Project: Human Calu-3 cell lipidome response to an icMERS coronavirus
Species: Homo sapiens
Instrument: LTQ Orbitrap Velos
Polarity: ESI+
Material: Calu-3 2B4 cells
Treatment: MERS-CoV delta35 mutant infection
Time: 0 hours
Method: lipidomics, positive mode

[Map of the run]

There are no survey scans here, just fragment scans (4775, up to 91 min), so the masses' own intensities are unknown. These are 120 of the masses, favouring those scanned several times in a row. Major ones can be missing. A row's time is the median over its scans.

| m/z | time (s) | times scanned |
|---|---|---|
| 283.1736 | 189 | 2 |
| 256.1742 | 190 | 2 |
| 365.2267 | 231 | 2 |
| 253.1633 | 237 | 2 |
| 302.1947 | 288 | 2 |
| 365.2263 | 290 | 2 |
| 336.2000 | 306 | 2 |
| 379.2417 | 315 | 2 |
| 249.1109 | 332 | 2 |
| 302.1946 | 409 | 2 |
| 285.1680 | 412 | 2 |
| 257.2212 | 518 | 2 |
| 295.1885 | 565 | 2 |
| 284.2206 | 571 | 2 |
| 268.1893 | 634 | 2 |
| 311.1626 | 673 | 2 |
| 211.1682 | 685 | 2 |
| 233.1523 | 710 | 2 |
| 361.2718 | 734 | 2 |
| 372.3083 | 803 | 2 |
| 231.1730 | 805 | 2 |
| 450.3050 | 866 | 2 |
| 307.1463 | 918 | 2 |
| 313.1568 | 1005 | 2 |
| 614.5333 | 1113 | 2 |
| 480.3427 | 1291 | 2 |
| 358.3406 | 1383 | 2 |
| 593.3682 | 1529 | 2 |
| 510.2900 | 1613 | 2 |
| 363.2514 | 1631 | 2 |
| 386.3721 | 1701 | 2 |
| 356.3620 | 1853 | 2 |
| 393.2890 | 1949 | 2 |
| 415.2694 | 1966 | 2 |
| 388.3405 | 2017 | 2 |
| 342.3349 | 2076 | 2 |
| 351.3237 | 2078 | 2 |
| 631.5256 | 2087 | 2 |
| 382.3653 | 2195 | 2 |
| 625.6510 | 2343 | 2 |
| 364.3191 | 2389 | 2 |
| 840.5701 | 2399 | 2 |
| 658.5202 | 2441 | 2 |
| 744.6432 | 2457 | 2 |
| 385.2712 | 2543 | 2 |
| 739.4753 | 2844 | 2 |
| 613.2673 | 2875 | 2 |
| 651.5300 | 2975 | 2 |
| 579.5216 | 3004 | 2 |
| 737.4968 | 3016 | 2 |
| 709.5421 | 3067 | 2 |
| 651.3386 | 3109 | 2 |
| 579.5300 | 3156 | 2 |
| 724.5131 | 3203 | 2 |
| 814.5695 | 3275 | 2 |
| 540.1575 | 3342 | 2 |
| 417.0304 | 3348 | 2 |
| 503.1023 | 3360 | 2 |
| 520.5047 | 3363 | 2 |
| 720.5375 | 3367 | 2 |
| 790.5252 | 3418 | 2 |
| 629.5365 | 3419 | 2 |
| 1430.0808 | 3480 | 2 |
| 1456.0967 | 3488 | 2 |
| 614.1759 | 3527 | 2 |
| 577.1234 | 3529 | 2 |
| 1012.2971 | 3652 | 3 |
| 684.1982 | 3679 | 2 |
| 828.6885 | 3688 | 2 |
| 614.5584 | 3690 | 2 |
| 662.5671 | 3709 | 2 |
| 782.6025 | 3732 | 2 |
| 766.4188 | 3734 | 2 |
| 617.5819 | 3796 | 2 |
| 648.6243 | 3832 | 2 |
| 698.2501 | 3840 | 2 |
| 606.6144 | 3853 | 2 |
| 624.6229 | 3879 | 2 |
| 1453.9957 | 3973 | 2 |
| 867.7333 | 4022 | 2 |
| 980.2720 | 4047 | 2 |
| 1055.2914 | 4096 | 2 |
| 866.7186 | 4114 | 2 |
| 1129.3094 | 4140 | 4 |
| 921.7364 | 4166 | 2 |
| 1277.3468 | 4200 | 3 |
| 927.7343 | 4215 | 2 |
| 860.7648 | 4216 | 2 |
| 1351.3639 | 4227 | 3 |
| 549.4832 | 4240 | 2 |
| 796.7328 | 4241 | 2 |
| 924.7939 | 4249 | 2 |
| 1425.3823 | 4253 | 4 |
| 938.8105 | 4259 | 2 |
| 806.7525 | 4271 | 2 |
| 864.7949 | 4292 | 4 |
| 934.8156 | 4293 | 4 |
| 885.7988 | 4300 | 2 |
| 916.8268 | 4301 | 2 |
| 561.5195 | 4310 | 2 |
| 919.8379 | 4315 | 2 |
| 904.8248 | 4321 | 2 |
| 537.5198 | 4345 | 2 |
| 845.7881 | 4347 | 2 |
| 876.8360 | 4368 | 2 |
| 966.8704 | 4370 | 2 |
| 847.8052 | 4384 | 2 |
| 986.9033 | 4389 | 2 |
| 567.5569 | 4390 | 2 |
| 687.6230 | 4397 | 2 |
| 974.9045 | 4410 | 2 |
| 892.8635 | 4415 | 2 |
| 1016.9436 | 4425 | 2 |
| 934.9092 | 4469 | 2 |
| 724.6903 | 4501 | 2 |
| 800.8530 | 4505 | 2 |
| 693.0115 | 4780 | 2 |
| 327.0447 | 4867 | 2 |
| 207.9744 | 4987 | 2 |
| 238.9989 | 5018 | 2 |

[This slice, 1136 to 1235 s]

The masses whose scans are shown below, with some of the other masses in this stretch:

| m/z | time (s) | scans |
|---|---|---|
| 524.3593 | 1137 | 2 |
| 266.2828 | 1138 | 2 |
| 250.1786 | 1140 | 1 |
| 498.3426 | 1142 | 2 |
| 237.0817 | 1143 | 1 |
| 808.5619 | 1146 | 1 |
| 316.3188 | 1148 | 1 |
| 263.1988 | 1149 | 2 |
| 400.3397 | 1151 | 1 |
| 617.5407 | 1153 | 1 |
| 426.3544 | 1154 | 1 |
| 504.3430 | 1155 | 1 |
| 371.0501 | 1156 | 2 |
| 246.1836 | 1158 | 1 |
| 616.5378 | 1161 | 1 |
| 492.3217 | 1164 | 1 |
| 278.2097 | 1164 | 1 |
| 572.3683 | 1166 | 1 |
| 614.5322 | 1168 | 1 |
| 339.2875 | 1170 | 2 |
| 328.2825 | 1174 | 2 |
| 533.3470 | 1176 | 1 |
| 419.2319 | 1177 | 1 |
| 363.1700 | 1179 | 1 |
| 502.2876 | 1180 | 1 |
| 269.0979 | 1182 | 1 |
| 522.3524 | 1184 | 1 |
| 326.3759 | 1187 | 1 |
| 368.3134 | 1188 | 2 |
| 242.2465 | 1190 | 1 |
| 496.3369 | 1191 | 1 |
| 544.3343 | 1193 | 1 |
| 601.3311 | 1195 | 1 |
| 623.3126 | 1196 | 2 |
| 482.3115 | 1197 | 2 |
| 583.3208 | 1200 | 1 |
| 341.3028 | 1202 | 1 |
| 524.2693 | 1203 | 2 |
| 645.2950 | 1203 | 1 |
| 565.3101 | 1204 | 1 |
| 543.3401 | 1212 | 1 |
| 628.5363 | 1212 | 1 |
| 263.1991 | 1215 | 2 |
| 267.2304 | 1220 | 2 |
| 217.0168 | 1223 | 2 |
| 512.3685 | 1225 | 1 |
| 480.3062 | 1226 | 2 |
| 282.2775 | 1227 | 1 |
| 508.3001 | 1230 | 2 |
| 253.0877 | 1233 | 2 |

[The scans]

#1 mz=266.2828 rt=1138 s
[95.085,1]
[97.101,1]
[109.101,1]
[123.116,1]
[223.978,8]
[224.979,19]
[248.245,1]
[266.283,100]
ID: Best ion formula, uncertain: C18H36N+. A better scan would help confirm this.

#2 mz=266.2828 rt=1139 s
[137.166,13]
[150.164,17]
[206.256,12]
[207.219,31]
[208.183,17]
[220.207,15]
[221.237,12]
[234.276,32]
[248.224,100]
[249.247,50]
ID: Best ion formula, uncertain: C18H36N+. Some main peaks are unassigned, so the spectrum may be mixed.

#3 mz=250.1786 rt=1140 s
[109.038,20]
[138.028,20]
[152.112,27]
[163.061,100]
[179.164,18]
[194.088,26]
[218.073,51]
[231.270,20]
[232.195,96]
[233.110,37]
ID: Best ion formula, uncertain: C15H24NO2+. Some main peaks are unassigned, so the spectrum may be mixed.

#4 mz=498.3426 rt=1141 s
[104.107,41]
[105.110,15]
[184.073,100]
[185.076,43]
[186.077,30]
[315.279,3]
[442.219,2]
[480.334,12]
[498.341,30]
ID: Precursor loses H2O to 480.334. Best ion formula, uncertain: C24H51NO7P+. What was isolated is the M+2 isotope of that ion. (p = 0.77)

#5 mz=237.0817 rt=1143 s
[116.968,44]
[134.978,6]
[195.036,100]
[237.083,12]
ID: Likely inorganic or metal-containing ion. (p = 0.93)

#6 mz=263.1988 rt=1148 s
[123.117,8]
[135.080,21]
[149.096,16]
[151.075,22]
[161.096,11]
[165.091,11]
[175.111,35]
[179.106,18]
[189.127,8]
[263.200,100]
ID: Fragments: 179.106 C11H15O2+, 175.111 C12H15O+, 161.096 C11H13O+, 151.075 C9H11O2+, 149.096 C10H13O+, 135.080 C9H11O+. Ion formula C17H27O2+; adduct and structure open. (p = 0.99)

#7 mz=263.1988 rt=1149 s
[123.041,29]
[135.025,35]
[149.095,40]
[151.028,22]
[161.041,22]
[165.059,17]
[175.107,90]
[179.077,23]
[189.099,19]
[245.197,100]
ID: Ion formula C17H27O2+; adduct and structure open. A better scan would help confirm this. Some main peaks are unassigned, so the spectrum may be mixed.

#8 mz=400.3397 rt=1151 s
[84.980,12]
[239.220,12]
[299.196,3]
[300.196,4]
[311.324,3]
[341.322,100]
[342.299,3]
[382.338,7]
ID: Ion formula C23H46NO4+; adduct and structure open. A better scan would help confirm this. Some main peaks are unassigned, so the spectrum may be mixed.

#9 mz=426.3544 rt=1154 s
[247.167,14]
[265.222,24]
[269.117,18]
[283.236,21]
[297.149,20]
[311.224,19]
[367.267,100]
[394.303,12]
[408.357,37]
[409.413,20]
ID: Best ion formula, uncertain: C25H48NO4+. A better scan would help confirm this. Some main peaks are unassigned, so the spectrum may be mixed.

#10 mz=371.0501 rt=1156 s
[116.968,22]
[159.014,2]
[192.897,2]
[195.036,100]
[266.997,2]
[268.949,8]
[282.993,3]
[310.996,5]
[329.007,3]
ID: Likely metal adduct ion. A better scan would help confirm this. (p = 0.66)

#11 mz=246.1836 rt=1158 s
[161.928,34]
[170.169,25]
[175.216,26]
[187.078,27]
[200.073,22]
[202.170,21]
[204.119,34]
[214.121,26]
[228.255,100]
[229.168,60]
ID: Best ion formula, uncertain: C16H24NO+. Some main peaks are unassigned, so the spectrum may be mixed.

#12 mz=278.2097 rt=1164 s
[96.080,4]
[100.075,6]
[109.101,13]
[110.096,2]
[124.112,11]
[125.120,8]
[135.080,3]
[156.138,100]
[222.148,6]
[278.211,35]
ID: Fragments: 156.138 C9H18NO+, 109.101 C8H13+. [M+H]+ of C17H27NO2; a weak lead is 5-(2,5-dimethylphenoxy)-N,N,2,2-tetramethylpentanamide, Cc1ccc(C)c(OCCCC(C)(C)C(=O)N(C)C)c1 or something close to it. (p = 0.69)

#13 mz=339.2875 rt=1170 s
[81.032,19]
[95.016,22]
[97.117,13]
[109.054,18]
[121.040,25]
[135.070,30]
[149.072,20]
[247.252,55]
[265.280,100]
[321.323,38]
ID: Ion formula C21H39O3+; adduct and structure open. A better scan would help confirm this. Some main peaks are unassigned, so the spectrum may be mixed.

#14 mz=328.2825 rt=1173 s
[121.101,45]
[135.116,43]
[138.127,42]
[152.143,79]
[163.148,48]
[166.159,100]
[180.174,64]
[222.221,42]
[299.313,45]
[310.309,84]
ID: Fragment formulas: 180.174 C12H22N+, 166.159 C11H20N+, 163.148 C12H19+, 152.143 C10H18N+. Ion C19H38NO3+, likely [M+H]+ of C19H37NO3; structure open. (p = 0.71)

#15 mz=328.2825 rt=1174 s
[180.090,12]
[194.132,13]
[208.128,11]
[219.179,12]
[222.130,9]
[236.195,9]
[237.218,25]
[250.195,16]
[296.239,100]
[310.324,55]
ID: Best ion formula, uncertain: C19H38NO3+. Some main peaks are unassigned, so the spectrum may be mixed.

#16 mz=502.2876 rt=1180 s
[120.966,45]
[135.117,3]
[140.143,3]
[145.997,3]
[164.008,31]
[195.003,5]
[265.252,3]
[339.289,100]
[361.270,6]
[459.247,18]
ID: Fragments: 459.247 C21H41NaO7P+, 339.289 C21H39O3+, 164.008 C2H8NNaO4P+. Ion C23H46NNaO7P+, likely [M+Na]+ of C23H46NO7P; structure open. (p = 0.98) Class: Glycerophospholipids.

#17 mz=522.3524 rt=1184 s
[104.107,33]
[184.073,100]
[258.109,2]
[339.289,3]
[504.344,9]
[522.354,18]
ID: lysophosphatidylcholine; LPC 18:1; C26H52NO7P; [M+H]+. Double-bond position and branching are not determined.

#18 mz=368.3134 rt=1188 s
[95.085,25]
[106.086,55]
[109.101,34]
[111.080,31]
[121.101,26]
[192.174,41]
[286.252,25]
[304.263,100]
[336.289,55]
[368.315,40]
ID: Fragments: 336.289 C21H38NO2+, 304.263 C20H34NO+, 106.086 C4H12NO2+. Ion C22H42NO3+, likely [M+H]+ of C22H41NO3; structure open. (p = 0.82)

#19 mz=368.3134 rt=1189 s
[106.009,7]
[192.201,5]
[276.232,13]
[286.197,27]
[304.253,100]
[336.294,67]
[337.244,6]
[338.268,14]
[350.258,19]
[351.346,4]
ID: Ion formula C22H42NO3+; adduct and structure open. A better scan would help confirm this. Some main peaks are unassigned, so the spectrum may be mixed.

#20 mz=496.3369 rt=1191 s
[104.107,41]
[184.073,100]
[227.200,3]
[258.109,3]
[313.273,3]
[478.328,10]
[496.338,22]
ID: Assigned product ions: 184.073 C5H15NO4P+, 104.107 C5H14NO+. lysophosphatidylcholine; LPC 16:0; C24H50NO7P; [M+H]+. The spectrum gives chain length, not branching or attachment site.

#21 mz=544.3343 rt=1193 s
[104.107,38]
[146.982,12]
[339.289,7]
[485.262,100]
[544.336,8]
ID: C26H52NO7P, seen as [M+Na]+: LPC 18:1. Double-bond position and branching are not determined.

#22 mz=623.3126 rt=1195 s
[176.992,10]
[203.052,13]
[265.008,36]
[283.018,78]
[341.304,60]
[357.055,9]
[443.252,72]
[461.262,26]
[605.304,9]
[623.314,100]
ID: Precursor loses H2O to 605.304, C6H10O5 to 461.262, C6H12O6 to 443.252. Probably LPI 18:0, C27H53O12P, as [M+Na]+. (p = 0.74)

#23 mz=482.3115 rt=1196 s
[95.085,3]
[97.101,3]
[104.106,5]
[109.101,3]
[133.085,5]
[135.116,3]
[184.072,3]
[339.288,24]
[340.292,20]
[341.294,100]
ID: Precursor loses C2H8NO4P to 341.294. Fragments with one fitting formula: 104.106 C5H14NO+.

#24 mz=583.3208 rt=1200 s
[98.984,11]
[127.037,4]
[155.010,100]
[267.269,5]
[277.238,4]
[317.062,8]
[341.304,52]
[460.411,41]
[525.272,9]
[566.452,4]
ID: Fragments: 341.304 C21H41O3+, 155.010 C3H8O5P+. Probably LPI 18:0, C27H53O12P, as [M+H-H2O]+. (p = 0.75)

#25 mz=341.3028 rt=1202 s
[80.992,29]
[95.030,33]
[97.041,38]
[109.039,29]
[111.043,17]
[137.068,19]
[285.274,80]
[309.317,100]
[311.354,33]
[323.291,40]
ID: Best ion formula, uncertain: C21H41O3+.

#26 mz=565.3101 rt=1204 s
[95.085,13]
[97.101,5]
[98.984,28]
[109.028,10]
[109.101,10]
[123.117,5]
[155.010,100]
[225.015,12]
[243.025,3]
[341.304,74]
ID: Comes out with scan 24, and the two masses fit one molecule, C27H53O12P, as [M+H-H2O]+ there and [M+H-2H2O]+ here. That would make the ion C27H50O10P+.

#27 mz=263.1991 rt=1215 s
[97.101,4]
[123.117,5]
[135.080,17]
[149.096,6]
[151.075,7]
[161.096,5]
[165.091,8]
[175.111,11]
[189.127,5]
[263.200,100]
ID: Peaks explained: 175.111 C12H15O+, 135.080 C9H11O+. Ion formula C17H27O2+; adduct and structure open. (p = 0.99)

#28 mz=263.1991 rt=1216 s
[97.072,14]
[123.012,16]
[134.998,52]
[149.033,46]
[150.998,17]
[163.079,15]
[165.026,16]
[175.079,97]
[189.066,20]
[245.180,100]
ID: Ion formula C17H27O2+; adduct and structure open. A better scan would help confirm this. Some main peaks are unassigned, so the spectrum may be mixed.

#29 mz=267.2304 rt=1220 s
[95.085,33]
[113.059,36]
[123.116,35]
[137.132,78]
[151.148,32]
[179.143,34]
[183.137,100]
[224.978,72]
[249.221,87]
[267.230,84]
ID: Assigned ions: 249.221 C17H29O+, 183.137 C11H19O2+, 137.132 C10H17+. Ion formula C17H31O2+; adduct and structure open. (p = 1.00)

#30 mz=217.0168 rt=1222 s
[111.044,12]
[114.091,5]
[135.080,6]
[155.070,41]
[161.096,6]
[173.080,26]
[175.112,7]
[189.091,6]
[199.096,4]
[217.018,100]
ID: Not annotated.

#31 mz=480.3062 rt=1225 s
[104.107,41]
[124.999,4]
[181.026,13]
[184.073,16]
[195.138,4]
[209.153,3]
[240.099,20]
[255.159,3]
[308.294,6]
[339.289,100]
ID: Ion formula C23H47NO7P+; adduct and structure open. (p = 1.00) Class: Glycerophospholipids.

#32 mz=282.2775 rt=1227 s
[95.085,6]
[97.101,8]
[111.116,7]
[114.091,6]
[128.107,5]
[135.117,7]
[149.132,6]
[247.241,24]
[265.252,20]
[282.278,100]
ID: Peaks explained: 265.252 C18H33O+, 247.241 C18H31+. Lipid FA 18:1 amide (C18H35NO, [M+H]+), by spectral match.

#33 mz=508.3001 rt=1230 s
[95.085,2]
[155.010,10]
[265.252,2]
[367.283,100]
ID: Fragment formulas: 367.283 C22H39O4+, 155.010 C3H8O5P+. Ion formula C24H47NO8P+; adduct and structure open. (p = 1.00) Class: Glycerophospholipids.

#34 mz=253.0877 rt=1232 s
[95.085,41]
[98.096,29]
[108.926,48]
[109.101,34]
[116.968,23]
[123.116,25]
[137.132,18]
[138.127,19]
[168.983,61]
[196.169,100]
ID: Fragments with one fitting formula: 123.116 C9H15+, 109.101 C8H13+, 95.085 C7H11+.

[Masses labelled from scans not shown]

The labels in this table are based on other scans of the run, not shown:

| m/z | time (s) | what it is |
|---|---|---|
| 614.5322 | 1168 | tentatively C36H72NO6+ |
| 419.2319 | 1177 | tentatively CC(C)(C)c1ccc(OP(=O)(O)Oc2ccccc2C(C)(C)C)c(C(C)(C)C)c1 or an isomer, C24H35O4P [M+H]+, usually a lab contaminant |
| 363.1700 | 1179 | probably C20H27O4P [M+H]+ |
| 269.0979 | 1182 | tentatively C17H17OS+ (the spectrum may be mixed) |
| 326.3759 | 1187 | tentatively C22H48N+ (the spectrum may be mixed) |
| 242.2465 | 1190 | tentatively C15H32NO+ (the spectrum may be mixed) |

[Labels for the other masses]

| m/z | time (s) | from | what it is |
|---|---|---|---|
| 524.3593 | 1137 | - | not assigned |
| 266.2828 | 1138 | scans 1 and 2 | tentatively C18H36N+ |
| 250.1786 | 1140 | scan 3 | tentatively C15H24NO2+ (the spectrum may be mixed) |
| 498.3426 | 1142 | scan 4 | perhaps an isotope peak of C24H51NO7P+ |
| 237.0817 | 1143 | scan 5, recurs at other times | probably an inorganic or metal-containing ion (perhaps background, or a peak's tail) |
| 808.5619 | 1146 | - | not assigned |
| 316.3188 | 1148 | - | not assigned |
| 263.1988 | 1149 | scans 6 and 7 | C17H27O2+ |
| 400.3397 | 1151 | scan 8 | probably C23H46NO4+ (the spectrum may be mixed) |
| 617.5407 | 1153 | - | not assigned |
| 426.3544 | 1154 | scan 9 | tentatively C25H48NO4+ (the spectrum may be mixed) |
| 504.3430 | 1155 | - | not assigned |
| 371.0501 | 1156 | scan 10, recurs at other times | probably a metal adduct ion (perhaps background, or a peak's tail) |
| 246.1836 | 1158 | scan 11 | tentatively C16H24NO+ (the spectrum may be mixed) |
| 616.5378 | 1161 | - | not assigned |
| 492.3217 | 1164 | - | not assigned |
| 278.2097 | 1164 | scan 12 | tentatively 5-(2,5-dimethylphenoxy)-N,N,2,2-tetramethylpentanamide or an isomer, C17H27NO2 [M+H]+ |
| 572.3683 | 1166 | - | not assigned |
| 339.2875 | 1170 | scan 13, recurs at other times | probably C21H39O3+ (the spectrum may be mixed) (perhaps background, or a peak's tail) |
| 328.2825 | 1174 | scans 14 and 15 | probably C19H37NO3 [M+H]+ |
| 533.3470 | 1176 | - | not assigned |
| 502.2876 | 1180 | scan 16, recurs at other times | probably C23H46NO7P [M+Na]+ (perhaps background, or a peak's tail) |
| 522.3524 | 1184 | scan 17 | LPC 18:1, C26H52NO7P [M+H]+ |
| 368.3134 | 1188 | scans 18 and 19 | probably C22H41NO3 [M+H]+ |
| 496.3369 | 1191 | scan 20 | LPC 16:0, C24H50NO7P [M+H]+ |
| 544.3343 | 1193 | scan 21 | putatively LPC 18:1, C26H52NO7P [M+Na]+ |
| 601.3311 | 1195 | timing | probably [M+H]+ of the molecule that gives 623.3126 (likely LPI 18:0) |
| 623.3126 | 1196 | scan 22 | likely LPI 18:0, C27H53O12P [M+Na]+ |
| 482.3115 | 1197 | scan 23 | not assigned |
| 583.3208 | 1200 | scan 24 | likely LPI 18:0, C27H53O12P [M+H-H2O]+ |
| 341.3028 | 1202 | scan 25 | tentatively C21H41O3+ |
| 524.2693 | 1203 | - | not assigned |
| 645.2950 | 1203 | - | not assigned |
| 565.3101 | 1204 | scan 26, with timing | probably [M+H-2H2O]+ of the molecule that gives 583.3208 (likely LPI 18:0) |
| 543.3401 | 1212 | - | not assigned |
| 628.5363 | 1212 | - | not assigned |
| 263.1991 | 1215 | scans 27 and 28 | C17H27O2+ |
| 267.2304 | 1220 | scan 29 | C17H31O2+ |
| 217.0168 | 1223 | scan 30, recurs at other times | not assigned (perhaps background, or a peak's tail) |
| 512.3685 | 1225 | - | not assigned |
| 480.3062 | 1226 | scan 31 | C23H47NO7P+ |
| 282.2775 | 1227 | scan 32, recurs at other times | putatively FA 18:1 amide, C18H35NO [M+H]+, usually a lab contaminant (perhaps background, or a peak's tail) |
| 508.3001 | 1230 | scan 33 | C24H47NO8P+ |
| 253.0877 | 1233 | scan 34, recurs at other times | not assigned (perhaps background, or a peak's tail) |

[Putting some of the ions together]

- At 1196 s, 2 masses probably come from one molecule, likely LPI 18:0 (C27H53O12P): 623.3126 [M+Na]+ and 601.3311 [M+H]+.
- At 1200 s, 2 masses probably come from one molecule, likely LPI 18:0 (C27H53O12P): 583.3208 [M+H-H2O]+ and 565.3101 [M+H-2H2O]+.